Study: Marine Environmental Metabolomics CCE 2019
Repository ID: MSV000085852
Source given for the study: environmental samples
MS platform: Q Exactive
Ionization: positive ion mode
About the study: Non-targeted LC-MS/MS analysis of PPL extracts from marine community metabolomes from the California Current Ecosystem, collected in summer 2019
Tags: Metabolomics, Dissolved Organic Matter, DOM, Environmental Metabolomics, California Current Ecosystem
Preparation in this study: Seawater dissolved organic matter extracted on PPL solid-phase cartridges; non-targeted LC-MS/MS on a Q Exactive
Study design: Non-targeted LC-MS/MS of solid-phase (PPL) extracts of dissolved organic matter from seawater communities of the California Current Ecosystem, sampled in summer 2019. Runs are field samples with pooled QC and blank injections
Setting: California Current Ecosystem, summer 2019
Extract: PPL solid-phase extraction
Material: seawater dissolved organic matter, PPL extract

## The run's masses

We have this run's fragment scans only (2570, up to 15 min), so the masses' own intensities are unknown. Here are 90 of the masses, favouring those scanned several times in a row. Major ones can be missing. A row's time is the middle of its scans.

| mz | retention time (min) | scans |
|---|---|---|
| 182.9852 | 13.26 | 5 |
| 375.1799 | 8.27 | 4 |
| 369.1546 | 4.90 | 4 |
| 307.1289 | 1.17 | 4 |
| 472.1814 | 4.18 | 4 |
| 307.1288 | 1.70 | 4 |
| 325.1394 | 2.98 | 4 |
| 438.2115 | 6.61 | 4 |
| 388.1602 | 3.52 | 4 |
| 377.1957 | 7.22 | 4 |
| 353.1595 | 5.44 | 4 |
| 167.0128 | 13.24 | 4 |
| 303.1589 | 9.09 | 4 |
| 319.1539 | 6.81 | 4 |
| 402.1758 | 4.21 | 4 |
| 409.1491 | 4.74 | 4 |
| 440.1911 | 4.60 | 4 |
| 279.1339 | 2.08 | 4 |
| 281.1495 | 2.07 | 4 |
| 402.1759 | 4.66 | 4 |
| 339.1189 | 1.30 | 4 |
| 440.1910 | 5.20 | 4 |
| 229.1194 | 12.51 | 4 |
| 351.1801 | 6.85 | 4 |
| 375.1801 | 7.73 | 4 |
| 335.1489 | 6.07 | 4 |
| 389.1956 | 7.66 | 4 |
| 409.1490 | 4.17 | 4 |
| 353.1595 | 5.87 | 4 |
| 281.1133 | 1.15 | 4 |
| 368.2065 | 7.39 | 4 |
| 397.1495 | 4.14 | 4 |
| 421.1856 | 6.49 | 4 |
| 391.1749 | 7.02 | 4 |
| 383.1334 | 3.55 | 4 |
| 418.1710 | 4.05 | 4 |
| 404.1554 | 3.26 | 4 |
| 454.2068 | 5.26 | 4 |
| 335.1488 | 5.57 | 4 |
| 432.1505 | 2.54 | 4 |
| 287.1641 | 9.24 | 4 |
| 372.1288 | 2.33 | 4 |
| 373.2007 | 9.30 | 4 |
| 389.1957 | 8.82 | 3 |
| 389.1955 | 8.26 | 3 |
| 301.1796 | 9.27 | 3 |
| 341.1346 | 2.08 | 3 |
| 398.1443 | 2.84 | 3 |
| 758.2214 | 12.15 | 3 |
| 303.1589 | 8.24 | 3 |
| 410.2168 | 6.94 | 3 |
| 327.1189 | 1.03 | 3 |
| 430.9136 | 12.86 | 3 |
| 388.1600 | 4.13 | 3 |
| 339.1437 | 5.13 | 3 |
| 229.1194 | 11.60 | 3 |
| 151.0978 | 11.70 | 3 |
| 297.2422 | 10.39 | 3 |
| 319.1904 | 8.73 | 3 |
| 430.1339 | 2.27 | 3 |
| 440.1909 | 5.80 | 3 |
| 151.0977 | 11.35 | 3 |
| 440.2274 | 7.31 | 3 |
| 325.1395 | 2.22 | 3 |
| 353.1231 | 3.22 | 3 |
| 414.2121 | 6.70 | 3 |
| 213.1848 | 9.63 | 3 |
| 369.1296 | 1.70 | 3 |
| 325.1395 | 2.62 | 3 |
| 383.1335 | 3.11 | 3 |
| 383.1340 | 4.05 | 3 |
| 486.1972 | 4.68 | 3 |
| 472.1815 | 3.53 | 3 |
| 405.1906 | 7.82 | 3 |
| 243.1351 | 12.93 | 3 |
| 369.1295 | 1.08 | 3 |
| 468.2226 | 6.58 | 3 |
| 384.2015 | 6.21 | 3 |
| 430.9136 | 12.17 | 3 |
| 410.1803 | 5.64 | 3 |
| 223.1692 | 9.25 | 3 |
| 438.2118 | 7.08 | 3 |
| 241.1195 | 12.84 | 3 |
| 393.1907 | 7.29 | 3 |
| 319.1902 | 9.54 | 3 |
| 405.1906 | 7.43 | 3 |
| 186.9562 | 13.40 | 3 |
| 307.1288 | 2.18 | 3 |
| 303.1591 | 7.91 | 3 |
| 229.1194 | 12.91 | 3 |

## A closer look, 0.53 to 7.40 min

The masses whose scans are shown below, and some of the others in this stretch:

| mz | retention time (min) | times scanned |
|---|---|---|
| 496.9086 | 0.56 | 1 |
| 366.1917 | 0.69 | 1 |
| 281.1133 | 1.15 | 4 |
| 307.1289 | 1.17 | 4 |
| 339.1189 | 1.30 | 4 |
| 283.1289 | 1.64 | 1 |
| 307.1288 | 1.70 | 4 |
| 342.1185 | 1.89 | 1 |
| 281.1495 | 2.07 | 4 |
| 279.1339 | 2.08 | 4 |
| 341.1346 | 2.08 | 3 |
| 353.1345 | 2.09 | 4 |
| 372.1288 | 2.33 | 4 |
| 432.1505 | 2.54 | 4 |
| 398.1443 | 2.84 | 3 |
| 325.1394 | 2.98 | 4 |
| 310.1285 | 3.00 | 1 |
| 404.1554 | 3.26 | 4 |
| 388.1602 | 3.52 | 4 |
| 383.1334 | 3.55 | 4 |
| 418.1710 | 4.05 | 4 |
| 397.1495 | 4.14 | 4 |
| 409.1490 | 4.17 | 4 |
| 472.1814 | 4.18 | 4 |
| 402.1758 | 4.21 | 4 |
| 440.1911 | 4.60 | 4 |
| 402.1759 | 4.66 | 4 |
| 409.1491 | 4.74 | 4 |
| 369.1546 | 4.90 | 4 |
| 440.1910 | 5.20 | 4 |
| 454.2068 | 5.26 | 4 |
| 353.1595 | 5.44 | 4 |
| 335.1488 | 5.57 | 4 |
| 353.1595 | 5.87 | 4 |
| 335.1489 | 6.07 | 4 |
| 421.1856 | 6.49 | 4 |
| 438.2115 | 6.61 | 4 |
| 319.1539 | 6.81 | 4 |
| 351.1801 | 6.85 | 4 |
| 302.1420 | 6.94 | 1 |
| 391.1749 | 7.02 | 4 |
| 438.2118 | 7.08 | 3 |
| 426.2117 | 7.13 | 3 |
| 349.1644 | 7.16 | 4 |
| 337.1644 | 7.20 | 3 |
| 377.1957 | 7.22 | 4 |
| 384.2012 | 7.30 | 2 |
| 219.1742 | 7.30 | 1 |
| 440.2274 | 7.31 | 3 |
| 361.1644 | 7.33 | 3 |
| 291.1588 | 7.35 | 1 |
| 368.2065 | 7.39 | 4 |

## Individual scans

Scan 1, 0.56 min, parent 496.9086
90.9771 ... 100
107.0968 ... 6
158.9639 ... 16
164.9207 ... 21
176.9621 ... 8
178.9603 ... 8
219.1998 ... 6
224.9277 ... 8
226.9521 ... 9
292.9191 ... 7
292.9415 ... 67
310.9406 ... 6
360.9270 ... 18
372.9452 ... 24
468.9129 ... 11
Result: Reads as inorganic or metal-containing ion. Confidence 0.80.

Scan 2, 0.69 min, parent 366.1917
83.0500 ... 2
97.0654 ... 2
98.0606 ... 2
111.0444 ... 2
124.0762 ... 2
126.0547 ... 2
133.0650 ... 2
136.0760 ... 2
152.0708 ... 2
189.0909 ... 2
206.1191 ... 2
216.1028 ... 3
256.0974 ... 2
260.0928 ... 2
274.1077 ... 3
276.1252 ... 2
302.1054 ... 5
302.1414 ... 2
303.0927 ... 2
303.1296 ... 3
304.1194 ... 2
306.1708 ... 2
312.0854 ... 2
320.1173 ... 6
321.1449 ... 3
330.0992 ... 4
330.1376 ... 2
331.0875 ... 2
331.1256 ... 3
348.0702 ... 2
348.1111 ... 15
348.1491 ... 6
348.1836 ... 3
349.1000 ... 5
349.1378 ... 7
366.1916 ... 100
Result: Best ion formula, uncertain: C19H28NO6+. A better scan would help confirm this.

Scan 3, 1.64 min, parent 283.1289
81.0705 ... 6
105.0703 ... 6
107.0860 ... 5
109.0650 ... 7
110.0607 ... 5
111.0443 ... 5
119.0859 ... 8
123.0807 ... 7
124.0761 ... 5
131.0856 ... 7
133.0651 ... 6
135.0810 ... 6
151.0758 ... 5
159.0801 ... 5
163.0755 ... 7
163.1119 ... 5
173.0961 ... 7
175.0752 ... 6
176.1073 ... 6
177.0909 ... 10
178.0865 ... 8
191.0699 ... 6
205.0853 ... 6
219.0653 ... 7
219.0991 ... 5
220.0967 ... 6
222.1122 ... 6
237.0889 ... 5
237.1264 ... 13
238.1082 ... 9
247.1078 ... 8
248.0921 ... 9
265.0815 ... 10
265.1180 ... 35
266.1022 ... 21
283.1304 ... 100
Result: The ion is C13H19N2O5+. Confidence 0.98.
Peak formulas, by exact mass:
- 283.1304 C13H19N2O5+ (precursor)
- 266.1022 C13H16NO5+ loss of NH3
- 248.0921 C13H14NO4+ loss of H2O + NH3
- 247.1078 C13H15N2O3+ loss of 2 H2O
- 238.1082 C12H16NO4+ loss of CH3NO
- 222.1122 C12H16NO3+ loss of CH3NO2
- 220.0967 C12H14NO3+ loss of CH5NO2
- 219.0991 C8H15N2O5+ loss of C5H4
- 219.0653 C12H11O4+
- 191.0699 C11H11O3+ loss of C2H8N2O2
- 178.0865 C10H12NO2+ loss of C3H7NO3
- 177.0909 C11H13O2+ loss of C2H6N2O3
- 176.1073 C11H14NO+ loss of C2H5NO4
- 175.0752 C11H11O2+ loss of C2H8N2O3
- 163.1119 C11H15O+ loss of C2H4N2O4
- 163.0755 C10H11O2+ loss of C3H8N2O3
- 159.0801 C11H11O+ loss of C2H8N2O4
- 151.0758 C9H11O2+ loss of C4H8N2O3
- 135.0810 C9H11O+ loss of C4H8N2O4
- 133.0651 C9H9O+ loss of C4H10N2O4
- 131.0856 C10H11+ loss of C3H8N2O5
- 124.0761 C7H10NO+ loss of C6H9NO4
- 123.0807 C8H11O+ loss of C5H8N2O4
- 119.0859 C9H11+ loss of C4H8N2O5
- 111.0443 C6H7O2+ loss of C7H12N2O3
- 110.0607 C6H8NO+ loss of C7H11NO4
- 109.0650 C7H9O+ loss of C6H10N2O4
- 107.0860 C8H11+ loss of C5H8N2O5
- 105.0703 C8H9+ loss of C5H10N2O5
- 81.0705 C6H9+

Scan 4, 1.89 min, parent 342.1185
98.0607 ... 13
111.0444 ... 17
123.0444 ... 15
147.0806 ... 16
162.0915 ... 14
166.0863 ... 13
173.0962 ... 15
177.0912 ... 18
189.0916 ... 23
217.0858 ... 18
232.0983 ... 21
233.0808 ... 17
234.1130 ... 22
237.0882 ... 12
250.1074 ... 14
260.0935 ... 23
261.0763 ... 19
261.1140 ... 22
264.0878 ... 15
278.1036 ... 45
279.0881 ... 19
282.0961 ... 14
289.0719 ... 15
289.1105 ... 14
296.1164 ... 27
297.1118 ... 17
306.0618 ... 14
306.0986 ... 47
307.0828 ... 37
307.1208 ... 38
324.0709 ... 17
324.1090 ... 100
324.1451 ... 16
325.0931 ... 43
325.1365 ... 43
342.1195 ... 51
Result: The ion is C15H20NO8+. Confidence 0.98.
Peak formulas, by exact mass:
- 342.1195 C15H20NO8+ (precursor)
- 325.0931 C15H17O8+ loss of NH3
- 324.1090 C15H18NO7+ loss of H2O
- 307.0828 C15H15O7+ loss of H2O + NH3
- 306.0986 C15H16NO6+ loss of 2 H2O
- 289.0719 C15H13O6+ loss of 2 H2O + NH3
- 279.0881 C14H15O6+ loss of CH5NO2
- 278.1036 C14H16NO5+ loss of CH2O2 + H2O
- 264.0878 C13H14NO5+ loss of C2H6O3
- 261.0763 C14H13O5+
- 250.1074 C13H16NO4+ loss of C2H4O4
- 234.1130 C13H16NO3+ loss of C2H4O5
- 233.0808 C13H13O4+ loss of C2H7NO4
- 232.0983 C13H14NO3+ loss of C2H6O5
- 217.0858 C13H13O3+ loss of C2H7NO5
- 189.0916 C12H13O2+ loss of C3H7NO6
- 177.0912 C11H13O2+ loss of C4H7NO6
- 166.0863 C9H12NO2+ loss of C6H8O6
- 162.0915 C10H12NO+ loss of C5H8O7
- 147.0806 C10H11O+ loss of C5H9NO7
- 123.0444 C7H7O2+
- 111.0444 C6H7O2+
- 98.0607 C5H8NO+

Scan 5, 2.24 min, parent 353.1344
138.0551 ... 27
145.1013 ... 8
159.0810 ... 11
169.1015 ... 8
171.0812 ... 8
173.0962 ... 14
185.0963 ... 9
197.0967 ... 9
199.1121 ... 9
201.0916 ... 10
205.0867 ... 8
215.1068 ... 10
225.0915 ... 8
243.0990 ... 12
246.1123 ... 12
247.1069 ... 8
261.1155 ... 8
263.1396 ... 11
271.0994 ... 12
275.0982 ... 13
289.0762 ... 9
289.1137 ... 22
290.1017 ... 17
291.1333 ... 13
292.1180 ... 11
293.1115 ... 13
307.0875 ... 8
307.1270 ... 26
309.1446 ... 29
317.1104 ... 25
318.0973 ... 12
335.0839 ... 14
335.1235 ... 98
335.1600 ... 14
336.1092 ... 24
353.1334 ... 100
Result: The ion is C16H21N2O7+. Confidence 0.99.
Peak formulas, by exact mass:
- 353.1334 C16H21N2O7+ (precursor)
- 336.1092 C16H18NO7+ loss of NH3
- 335.1235 C16H19N2O6+ loss of H2O
- 318.0973 C16H16NO6+ loss of H2O + NH3
- 309.1446 C15H21N2O5+ loss of CO2
- 292.1180 C15H18NO5+ loss of CH3NO2
- 263.1396 C14H19N2O3+ loss of C2H2O4
- 246.1123 C14H16NO3+ loss of C2H5NO4
- 243.0990 C10H15N2O5+ loss of C6H6O2
- 225.0915 C15H13O2+
- 215.1068 C14H15O2+ loss of C2H6N2O5
- 205.0867 C12H13O3+ loss of C4H8N2O4
- 201.0916 C13H13O2+ loss of C3H8N2O5
- 199.1121 C14H15O+ loss of C2H6N2O6
- 197.0967 C14H13O+ loss of C2H8N2O6
- 185.0963 C13H13O+ loss of C3H8N2O6
- 171.0812 C12H11O+ loss of C4H10N2O6
- 169.1015 C13H13+ loss of C3H8N2O7
- 159.0810 C11H11O+ loss of C5H10N2O6
- 138.0551 C7H8NO2+

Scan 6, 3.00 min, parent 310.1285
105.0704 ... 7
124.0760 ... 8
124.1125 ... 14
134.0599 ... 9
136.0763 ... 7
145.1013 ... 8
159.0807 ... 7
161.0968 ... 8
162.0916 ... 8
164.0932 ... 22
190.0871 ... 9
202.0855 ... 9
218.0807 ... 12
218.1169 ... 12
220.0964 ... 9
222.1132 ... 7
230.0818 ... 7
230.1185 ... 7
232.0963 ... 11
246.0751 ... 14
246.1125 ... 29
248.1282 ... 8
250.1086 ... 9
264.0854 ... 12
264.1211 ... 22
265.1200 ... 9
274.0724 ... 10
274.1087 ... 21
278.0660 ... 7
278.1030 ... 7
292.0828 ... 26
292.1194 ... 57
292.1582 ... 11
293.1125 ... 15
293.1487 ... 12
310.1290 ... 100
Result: Best ion formula, uncertain: C15H20NO6+. This ion alone may not settle the call. Confidence 0.90.
Peak formulas, by exact mass:
- 310.1290 C15H20NO6+ (precursor)
- 292.1194 C15H18NO5+ loss of H2O
- 278.1030 C14H16NO5+ loss of CH4O
- 274.1087 C15H16NO4+ loss of 2 H2O
- 250.1086 C13H16NO4+ loss of C2H4O2
- 248.1282 C14H18NO3+ loss of CH2O3
- 246.1125 C14H16NO3+ loss of CH2O2 + H2O
- 230.1185 C14H16NO2+ loss of CH4O4
- 230.0818 C13H12NO3+
- 222.1132 C12H16NO3+ loss of C3H4O3
- 190.0871 C11H12NO2+ loss of C4H8O4
- 164.0932 C6H14NO4+ loss of C9H6O2
- 162.0916 C10H12NO+ loss of C5H8O5
- 161.0968 C11H13O+ loss of C4H7NO5
- 159.0807 C11H11O+ loss of C4H9NO5
- 136.0763 C8H10NO+ loss of C7H10O5
- 134.0599 C8H8NO+ loss of C7H12O5
- 124.1125 C8H14N+ loss of C7H6O6
- 124.0760 C7H10NO+ loss of C8H10O5
- 105.0704 C8H9+

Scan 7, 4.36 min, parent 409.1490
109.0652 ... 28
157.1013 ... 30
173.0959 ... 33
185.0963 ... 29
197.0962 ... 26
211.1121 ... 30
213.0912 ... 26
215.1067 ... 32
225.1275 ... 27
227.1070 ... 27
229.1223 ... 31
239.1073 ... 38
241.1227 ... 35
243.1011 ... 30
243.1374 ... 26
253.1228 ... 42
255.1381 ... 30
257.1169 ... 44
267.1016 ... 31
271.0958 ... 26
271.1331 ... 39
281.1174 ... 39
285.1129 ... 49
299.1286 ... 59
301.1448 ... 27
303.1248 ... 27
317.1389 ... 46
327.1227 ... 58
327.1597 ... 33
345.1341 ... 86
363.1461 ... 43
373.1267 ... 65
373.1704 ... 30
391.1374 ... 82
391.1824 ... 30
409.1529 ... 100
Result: The ion is C20H25O9+. Confidence 1.00.
Peak formulas, by exact mass:
- 409.1529 C20H25O9+ (precursor)
- 363.1461 C19H23O7+ loss of CH2O2
- 345.1341 C19H21O6+ loss of CH2O2 + H2O
- 327.1227 C19H19O5+
- 317.1389 C18H21O5+ loss of C2H4O4
- 301.1448 C18H21O4+ loss of C2H4O5
- 299.1286 C18H19O4+ loss of C2H6O5
- 285.1129 C17H17O4+ loss of C3H8O5
- 281.1174 C18H17O3+
- 271.1331 C17H19O3+ loss of C3H6O6
- 267.1016 C17H15O3+
- 255.1381 C17H19O2+ loss of C3H6O7
- 253.1228 C17H17O2+ loss of C3H8O7
- 241.1227 C16H17O2+ loss of C4H8O7
- 239.1073 C16H15O2+ loss of C4H10O7
- 229.1223 C15H17O2+ loss of C5H8O7
- 227.1070 C15H15O2+ loss of C5H10O7
- 225.1275 C16H17O+ loss of C4H8O8
- 215.1067 C14H15O2+ loss of C6H10O7
- 213.0912 C14H13O2+ loss of C6H12O7
- 211.1121 C15H15O+ loss of C5H10O8
- 197.0962 C14H13O+
- 185.0963 C13H13O+
- 109.0652 C7H9O+

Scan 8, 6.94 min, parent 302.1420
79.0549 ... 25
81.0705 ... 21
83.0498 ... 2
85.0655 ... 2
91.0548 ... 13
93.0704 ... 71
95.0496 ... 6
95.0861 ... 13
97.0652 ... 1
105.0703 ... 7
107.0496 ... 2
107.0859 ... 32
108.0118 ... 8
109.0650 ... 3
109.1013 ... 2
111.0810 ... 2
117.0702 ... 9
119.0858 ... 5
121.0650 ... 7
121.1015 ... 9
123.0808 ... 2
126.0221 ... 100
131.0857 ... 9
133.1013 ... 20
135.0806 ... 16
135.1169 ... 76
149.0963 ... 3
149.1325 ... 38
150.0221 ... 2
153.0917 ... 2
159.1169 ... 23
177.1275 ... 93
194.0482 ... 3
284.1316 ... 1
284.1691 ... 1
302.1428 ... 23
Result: Level 3: related to FA 18:3 amide of taurine, with -C6H12 (-84.0939 Da). So [M+H]+ of C14H23NO4S. The link is tentative.
Peak formulas, by exact mass:
- 302.1428 C14H24NO4S+ (precursor)
- 177.1275 C12H17O+ loss of C2H7NO3S
- 149.1325 C11H17+ loss of C3H7NO4S
- 135.1169 C10H15+ loss of C4H9NO4S
- 131.0857 C10H11+
- 126.0221 C2H8NO3S+ loss of C12H16O
- 121.1015 C9H13+ loss of C5H11NO4S
- 121.0650 C8H9O+ loss of C6H15NO3S
- 119.0858 C9H11+ loss of C5H13NO4S
- 117.0702 C9H9+
- 109.1013 C8H13+ loss of C6H11NO4S
- 108.0118 C2H6NO2S+ loss of C12H18O2
- 107.0859 C8H11+ loss of C6H13NO4S
- 105.0703 C8H9+ loss of C6H15NO4S
- 95.0861 C7H11+
- 93.0704 C7H9+
- 81.0705 C6H9+
- 79.0549 C6H7+

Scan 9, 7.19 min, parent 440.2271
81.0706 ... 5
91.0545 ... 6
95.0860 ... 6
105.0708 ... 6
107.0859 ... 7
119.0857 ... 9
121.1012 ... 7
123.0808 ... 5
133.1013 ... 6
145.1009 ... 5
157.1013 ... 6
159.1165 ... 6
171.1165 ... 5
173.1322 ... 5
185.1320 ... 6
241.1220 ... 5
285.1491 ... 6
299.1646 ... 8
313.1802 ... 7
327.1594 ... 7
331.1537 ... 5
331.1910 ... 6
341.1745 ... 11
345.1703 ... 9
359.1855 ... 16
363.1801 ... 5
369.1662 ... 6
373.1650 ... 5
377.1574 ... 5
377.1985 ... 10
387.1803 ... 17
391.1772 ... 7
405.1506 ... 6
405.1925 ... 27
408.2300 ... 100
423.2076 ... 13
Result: The ion is C22H34NO8+. A better scan would help confirm this. Much of the strong signal is not assigned to this ion.

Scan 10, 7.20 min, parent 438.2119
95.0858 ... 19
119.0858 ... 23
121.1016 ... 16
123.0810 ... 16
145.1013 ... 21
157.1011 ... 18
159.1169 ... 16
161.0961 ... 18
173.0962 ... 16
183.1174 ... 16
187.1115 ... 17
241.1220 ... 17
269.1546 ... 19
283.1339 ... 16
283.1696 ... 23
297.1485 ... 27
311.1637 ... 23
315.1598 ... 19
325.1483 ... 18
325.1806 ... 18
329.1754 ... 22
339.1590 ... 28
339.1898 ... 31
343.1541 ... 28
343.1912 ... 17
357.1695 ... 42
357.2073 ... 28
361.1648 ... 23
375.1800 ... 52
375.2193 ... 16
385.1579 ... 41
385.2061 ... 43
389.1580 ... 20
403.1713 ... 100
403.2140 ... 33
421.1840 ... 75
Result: Ion C22H32NO8+, likely [M+NH4]+ of C22H28O8; structure open. Confidence 0.94.
Peak formulas, by exact mass:
- 375.1800 C21H27O6+ loss of CH5NO2
- 361.1648 C20H25O6+ loss of C2H7NO2
- 357.1695 C21H25O5+
- 343.1912 C21H27O4+ loss of CH5NO4
- 343.1541 C20H23O5+
- 339.1590 C21H23O4+
- 329.1754 C20H25O4+ loss of C2H7NO4
- 325.1806 C21H25O3+
- 315.1598 C19H23O4+ loss of C3H9NO4
- 297.1485 C19H21O3+
- 283.1696 C19H23O2+ loss of C3H9NO6
- 269.1546 C18H21O2+ loss of C4H11NO6
- 187.1115 C13H15O+
- 183.1174 C14H15+
- 161.0961 C11H13O+
- 123.0810 C8H11O+
- 121.1016 C9H13+
- 119.0858 C9H11+
- 95.0858 C7H11+

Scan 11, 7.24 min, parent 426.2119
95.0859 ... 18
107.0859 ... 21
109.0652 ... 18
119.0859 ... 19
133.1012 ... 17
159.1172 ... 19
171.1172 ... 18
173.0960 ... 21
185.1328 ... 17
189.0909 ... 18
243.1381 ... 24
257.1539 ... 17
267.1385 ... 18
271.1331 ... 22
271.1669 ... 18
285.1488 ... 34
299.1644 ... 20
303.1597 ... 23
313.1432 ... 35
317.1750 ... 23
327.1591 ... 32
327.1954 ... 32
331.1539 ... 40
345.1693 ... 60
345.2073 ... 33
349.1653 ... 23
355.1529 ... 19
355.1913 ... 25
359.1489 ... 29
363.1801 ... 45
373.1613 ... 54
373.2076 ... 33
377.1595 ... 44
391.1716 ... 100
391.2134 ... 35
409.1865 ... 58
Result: Ion C21H32NO8+, likely [M+NH4]+ of C21H28O8; structure open. Confidence 0.97.
Peak formulas, by exact mass:
- 409.1865 C21H29O8+ loss of NH3
- 377.1595 C20H25O7+
- 363.1801 C20H27O6+ loss of CH5NO2
- 359.1489 C20H23O6+
- 349.1653 C19H25O6+ loss of C2H7NO2
- 331.1539 C19H23O5+
- 327.1591 C20H23O4+
- 317.1750 C19H25O4+ loss of C2H7NO4
- 313.1432 C19H21O4+
- 303.1597 C18H23O4+ loss of C3H9NO4
- 299.1644 C19H23O3+
- 285.1488 C18H21O3+
- 267.1385 C18H19O2+
- 257.1539 C17H21O2+ loss of C4H11NO6
- 243.1381 C16H19O2+ loss of C5H13NO6
- 189.0909 C12H13O2+
- 185.1328 C14H17+
- 119.0859 C9H11+
- 109.0652 C7H9O+
- 107.0859 C8H11+
- 95.0859 C7H11+

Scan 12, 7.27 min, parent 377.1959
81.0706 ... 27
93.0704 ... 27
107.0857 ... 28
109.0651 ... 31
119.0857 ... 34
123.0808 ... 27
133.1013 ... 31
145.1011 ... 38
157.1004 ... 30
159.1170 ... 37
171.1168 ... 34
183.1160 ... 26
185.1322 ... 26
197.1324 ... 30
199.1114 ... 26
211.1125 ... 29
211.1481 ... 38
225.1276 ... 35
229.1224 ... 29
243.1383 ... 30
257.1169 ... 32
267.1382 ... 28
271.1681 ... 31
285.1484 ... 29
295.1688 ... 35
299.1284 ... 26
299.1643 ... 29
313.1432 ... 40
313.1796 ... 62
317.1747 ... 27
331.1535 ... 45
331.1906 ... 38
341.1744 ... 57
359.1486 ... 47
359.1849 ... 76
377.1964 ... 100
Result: Ion C21H29O6+, likely [M+H]+ of C21H28O6; structure open. Confidence 0.93.
Peak formulas, by exact mass:
- 377.1964 C21H29O6+ (precursor)
- 341.1744 C21H25O4+ loss of 2 H2O
- 331.1906 C20H27O4+ loss of CH2O2
- 317.1747 C19H25O4+ loss of C2H4O2
- 313.1796 C20H25O3+ loss of CH2O2 + H2O
- 313.1432 C19H21O4+
- 299.1643 C19H23O3+ loss of C2H6O3
- 299.1284 C18H19O4+
- 285.1484 C18H21O3+ loss of C3H8O3
- 267.1382 C18H19O2+
- 243.1383 C16H19O2+ loss of C5H10O4
- 229.1224 C15H17O2+ loss of C6H12O4
- 225.1276 C16H17O+ loss of C5H12O5
- 211.1481 C16H19+ loss of C5H10O6
- 211.1125 C15H15O+ loss of C6H14O5
- 199.1114 C14H15O+ loss of C7H14O5
- 197.1324 C15H17+ loss of C6H12O6
- 185.1322 C14H17+ loss of C7H12O6
- 123.0808 C8H11O+
- 119.0857 C9H11+
- 109.0651 C7H9O+
- 107.0857 C8H11+
- 93.0704 C7H9+
- 81.0706 C6H9+

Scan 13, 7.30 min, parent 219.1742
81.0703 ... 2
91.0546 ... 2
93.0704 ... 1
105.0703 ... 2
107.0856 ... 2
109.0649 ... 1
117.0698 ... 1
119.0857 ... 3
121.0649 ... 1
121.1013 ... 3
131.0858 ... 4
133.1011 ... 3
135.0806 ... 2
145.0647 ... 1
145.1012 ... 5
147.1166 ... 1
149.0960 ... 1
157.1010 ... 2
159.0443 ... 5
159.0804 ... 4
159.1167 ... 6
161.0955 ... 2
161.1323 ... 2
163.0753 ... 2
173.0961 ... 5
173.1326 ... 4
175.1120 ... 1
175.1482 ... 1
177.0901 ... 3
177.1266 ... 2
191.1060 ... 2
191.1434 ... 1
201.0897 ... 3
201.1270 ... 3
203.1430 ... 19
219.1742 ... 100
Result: The ion is C15H23O+. Confidence 1.00.
Peak formulas, by exact mass:
- 219.1742 C15H23O+ (precursor)
- 203.1430 C14H19O+ loss of CH4
- 191.1434 C13H19O+ loss of C2H4
- 175.1482 C13H19+ loss of C2H4O
- 175.1120 C12H15O+ loss of C3H8
- 173.1326 C13H17+ loss of C2H6O
- 161.1323 C12H17+ loss of C3H6O
- 149.0960 C10H13O+ loss of C5H10
- 147.1166 C11H15+ loss of C4H8O
- 135.0806 C9H11O+ loss of C6H12
- 131.0858 C10H11+ loss of C5H12O
- 121.1013 C9H13+ loss of C6H10O
- 121.0649 C8H9O+ loss of C7H14
- 119.0857 C9H11+ loss of C6H12O
- 117.0698 C9H9+ loss of C6H14O
- 109.0649 C7H9O+ loss of C8H14
- 107.0856 C8H11+ loss of C7H12O
- 105.0703 C8H9+ loss of C7H14O
- 93.0704 C7H9+ loss of C8H14O
- 91.0546 C7H7+ loss of C8H16O
- 81.0703 C6H9+ loss of C9H14O

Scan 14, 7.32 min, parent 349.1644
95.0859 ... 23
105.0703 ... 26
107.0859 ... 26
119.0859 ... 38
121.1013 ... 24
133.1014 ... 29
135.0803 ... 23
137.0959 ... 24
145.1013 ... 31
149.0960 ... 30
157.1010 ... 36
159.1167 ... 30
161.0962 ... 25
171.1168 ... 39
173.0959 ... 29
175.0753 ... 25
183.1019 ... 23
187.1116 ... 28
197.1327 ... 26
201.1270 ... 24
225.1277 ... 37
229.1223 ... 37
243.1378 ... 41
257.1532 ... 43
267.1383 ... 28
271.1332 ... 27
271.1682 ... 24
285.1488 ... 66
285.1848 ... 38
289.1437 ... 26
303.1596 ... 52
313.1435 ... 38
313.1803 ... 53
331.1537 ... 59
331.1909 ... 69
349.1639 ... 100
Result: Ion C19H25O6+, likely [M+H]+ of C19H24O6; structure open. Confidence 0.87.
Peak formulas, by exact mass:
- 349.1639 C19H25O6+ (precursor)
- 331.1537 C19H23O5+ loss of H2O
- 313.1435 C19H21O4+ loss of 2 H2O
- 303.1596 C18H23O4+ loss of CH2O2
- 289.1437 C17H21O4+ loss of C2H4O2
- 285.1488 C18H21O3+ loss of CH2O2 + H2O
- 271.1332 C17H19O3+ loss of C2H6O3
- 267.1383 C18H19O2+
- 243.1378 C16H19O2+ loss of C3H6O4
- 229.1223 C15H17O2+ loss of C4H8O4
- 225.1277 C16H17O+ loss of C3H8O5
- 201.1270 C14H17O+ loss of C5H8O5
- 197.1327 C15H17+ loss of C4H8O6
- 187.1116 C13H15O+ loss of C6H10O5
- 183.1019 C10H15O3+ loss of C9H10O3
- 175.0753 C11H11O2+ loss of C8H14O4
- 161.0962 C11H13O+ loss of C8H12O5
- 149.0960 C10H13O+
- 137.0959 C9H13O+
- 135.0803 C9H11O+
- 121.1013 C9H13+
- 119.0859 C9H11+
- 107.0859 C8H11+
- 105.0703 C8H9+
- 95.0859 C7H11+

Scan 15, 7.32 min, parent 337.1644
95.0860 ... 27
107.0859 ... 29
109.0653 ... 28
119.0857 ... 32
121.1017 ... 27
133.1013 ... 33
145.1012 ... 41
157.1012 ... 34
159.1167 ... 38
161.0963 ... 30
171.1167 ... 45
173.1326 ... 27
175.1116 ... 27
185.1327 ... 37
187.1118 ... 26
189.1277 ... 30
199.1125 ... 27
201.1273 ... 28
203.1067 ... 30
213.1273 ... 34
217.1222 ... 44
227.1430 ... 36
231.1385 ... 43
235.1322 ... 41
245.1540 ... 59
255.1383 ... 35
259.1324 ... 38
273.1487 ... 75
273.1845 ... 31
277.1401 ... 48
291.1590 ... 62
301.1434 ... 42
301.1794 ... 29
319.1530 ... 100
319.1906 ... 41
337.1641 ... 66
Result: Ion C18H25O6+, likely [M+H]+ of C18H24O6; structure open. Confidence 0.97.
Peak formulas, by exact mass:
- 337.1641 C18H25O6+ (precursor)
- 301.1434 C18H21O4+ loss of 2 H2O
- 291.1590 C17H23O4+ loss of CH2O2
- 273.1487 C17H21O3+ loss of CH2O2 + H2O
- 255.1383 C17H19O2+
- 245.1540 C16H21O2+ loss of C2H4O4
- 231.1385 C15H19O2+ loss of C3H6O4
- 227.1430 C16H19O+ loss of C2H6O5
- 217.1222 C14H17O2+ loss of C4H8O4
- 213.1273 C15H17O+ loss of C3H8O5
- 203.1067 C13H15O2+ loss of C5H10O4
- 201.1273 C14H17O+ loss of C4H8O5
- 199.1125 C14H15O+ loss of C4H10O5
- 189.1277 C13H17O+ loss of C5H8O5
- 187.1118 C13H15O+ loss of C5H10O5
- 185.1327 C14H17+ loss of C4H8O6
- 175.1116 C12H15O+ loss of C6H10O5
- 173.1326 C13H17+ loss of C5H8O6
- 161.0963 C11H13O+ loss of C7H12O5
- 121.1017 C9H13+
- 119.0857 C9H11+
- 109.0653 C7H9O+
- 107.0859 C8H11+
- 95.0860 C7H11+

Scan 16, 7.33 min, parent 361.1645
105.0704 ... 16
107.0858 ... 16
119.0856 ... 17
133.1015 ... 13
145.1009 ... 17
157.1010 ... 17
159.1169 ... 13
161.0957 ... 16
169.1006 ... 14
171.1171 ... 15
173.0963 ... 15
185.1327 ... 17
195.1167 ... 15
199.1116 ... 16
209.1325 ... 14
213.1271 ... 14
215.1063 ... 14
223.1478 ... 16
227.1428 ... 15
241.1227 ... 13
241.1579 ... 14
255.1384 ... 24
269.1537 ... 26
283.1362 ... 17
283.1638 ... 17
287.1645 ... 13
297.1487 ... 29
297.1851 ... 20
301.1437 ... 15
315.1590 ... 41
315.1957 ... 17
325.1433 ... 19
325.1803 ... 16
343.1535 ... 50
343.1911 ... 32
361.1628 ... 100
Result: Precursor loses 2 H2O to 325.1433, CH2O2 to 315.1590, CH2O2 + H2O to 297.1487, C6H8O6 to 185.1327. Small ions: 119.0856 C9H11+, 107.0858 C8H11+, 105.0704 C8H9+.

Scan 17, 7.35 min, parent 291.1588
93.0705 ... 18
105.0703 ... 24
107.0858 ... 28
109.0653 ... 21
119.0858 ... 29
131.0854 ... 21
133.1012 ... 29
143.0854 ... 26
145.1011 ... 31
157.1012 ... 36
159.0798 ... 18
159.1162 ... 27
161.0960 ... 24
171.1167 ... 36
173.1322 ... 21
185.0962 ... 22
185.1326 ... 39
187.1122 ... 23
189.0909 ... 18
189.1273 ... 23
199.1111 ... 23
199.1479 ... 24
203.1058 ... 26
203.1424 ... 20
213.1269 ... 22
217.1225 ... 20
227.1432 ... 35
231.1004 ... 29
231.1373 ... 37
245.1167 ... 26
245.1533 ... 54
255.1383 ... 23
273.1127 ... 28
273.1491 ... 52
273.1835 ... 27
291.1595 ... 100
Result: The ion is C17H23O4+. Confidence 1.00.
Peak formulas, by exact mass:
- 291.1595 C17H23O4+ (precursor)
- 273.1491 C17H21O3+ loss of H2O
- 255.1383 C17H19O2+ loss of 2 H2O
- 227.1432 C16H19O+ loss of CH2O2 + H2O
- 217.1225 C14H17O2+ loss of C3H6O2
- 199.1479 C15H19+ loss of C2H4O4
- 189.1273 C13H17O+ loss of C4H6O3
- 189.0909 C12H13O2+ loss of C5H10O2
- 187.1122 C13H15O+ loss of C4H8O3
- 185.1326 C14H17+ loss of C3H6O4
- 185.0962 C13H13O+ loss of C4H10O3
- 173.1322 C13H17+ loss of C4H6O4
- 161.0960 C11H13O+ loss of C6H10O3
- 143.0854 C11H11+ loss of C6H12O4
- 131.0854 C10H11+ loss of C7H12O4
- 119.0858 C9H11+ loss of C8H12O4
- 109.0653 C7H9O+ loss of C10H14O3
- 107.0858 C8H11+ loss of C9H12O4
- 105.0703 C8H9+ loss of C9H14O4
- 93.0705 C7H9+ loss of C10H14O4

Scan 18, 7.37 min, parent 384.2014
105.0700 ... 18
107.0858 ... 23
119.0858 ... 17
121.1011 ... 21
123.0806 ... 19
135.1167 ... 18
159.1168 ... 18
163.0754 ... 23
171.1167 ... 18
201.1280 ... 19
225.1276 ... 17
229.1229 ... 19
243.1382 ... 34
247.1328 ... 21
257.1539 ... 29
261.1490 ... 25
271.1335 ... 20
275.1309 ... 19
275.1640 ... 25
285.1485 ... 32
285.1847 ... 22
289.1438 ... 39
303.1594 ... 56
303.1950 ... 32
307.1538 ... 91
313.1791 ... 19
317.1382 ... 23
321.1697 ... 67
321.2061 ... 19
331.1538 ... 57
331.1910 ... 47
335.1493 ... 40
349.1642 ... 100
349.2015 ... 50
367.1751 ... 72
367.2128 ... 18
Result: Ion C19H30NO7+, likely [M+NH4]+ of C19H26O7; structure open. Confidence 0.90.
Peak formulas, by exact mass:
- 367.1751 C19H27O7+ loss of NH3
- 335.1493 C18H23O6+
- 331.1538 C19H23O5+ loss of 2 H2O + NH3
- 321.1697 C18H25O5+ loss of CH5NO2
- 317.1382 C18H21O5+
- 307.1538 C17H23O5+ loss of C2H7NO2
- 303.1594 C18H23O4+
- 289.1438 C17H21O4+
- 285.1485 C18H21O3+
- 275.1640 C17H23O3+ loss of C2H7NO4
- 271.1335 C17H19O3+
- 261.1490 C16H21O3+ loss of C3H9NO4
- 257.1539 C17H21O2+
- 247.1328 C15H19O3+ loss of C4H11NO4
- 243.1382 C16H19O2+
- 225.1276 C16H17O+
- 201.1280 C14H17O+ loss of C5H13NO6
- 163.0754 C10H11O2+
- 135.1167 C10H15+
- 123.0806 C8H11O+
- 121.1011 C9H13+
- 119.0858 C9H11+
- 107.0858 C8H11+
- 105.0700 C8H9+

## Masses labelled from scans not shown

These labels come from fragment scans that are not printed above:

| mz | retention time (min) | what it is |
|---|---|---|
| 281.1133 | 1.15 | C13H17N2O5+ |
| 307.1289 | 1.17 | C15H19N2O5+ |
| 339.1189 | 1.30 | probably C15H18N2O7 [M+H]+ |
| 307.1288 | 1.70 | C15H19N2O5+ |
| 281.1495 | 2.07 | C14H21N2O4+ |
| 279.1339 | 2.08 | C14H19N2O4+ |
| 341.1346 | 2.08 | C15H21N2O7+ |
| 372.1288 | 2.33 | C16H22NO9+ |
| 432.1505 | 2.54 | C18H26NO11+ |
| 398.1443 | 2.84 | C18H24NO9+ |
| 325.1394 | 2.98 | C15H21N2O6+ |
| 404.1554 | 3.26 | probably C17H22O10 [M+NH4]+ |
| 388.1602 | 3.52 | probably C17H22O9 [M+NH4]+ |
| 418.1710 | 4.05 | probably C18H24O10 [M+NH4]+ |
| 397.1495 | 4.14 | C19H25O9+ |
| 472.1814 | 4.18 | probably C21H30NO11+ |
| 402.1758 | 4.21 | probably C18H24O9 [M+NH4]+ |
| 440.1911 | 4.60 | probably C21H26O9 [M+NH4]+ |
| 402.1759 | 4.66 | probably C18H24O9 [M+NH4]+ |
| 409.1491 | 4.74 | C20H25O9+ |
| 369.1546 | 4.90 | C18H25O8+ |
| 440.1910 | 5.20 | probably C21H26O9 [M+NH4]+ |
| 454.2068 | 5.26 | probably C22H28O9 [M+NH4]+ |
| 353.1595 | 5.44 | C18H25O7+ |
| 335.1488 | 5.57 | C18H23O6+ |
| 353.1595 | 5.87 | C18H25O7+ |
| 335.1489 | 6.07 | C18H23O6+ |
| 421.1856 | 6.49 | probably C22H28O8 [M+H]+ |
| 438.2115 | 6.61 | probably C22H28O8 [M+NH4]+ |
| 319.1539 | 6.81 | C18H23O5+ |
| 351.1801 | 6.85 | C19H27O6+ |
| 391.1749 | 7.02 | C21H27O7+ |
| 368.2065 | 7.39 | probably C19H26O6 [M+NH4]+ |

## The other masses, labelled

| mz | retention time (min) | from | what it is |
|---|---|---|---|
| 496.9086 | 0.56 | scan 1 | probably an inorganic or metal-containing ion |
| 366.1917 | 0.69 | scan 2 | tentatively C19H28NO6+ |
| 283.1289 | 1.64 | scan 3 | C13H19N2O5+ |
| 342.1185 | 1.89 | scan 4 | C15H20NO8+ |
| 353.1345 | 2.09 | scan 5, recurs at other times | C16H21N2O7+ (perhaps background, or a peak's tail) |
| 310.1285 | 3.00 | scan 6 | tentatively C15H20NO6+ |
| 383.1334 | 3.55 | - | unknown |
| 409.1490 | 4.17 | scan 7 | C20H25O9+ |
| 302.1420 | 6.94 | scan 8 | probably C14H23NO4S [M+H]+ |
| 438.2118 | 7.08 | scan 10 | probably C22H28O8 [M+NH4]+ |
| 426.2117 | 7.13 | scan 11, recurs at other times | probably C21H28O8 [M+NH4]+ (perhaps background, or a peak's tail) |
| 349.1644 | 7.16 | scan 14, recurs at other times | probably C19H24O6 [M+H]+ (perhaps background, or a peak's tail) |
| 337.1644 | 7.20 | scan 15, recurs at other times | probably C18H24O6 [M+H]+ (perhaps background, or a peak's tail) |
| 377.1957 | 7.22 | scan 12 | probably C21H28O6 [M+H]+ |
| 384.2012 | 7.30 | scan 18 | probably C19H26O7 [M+NH4]+ |
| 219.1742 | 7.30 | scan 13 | C15H23O+ |
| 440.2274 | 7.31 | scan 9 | probably C22H34NO8+ (the spectrum may be mixed) |
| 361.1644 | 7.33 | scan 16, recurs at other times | unknown (perhaps background, or a peak's tail) |
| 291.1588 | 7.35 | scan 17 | C17H23O4+ |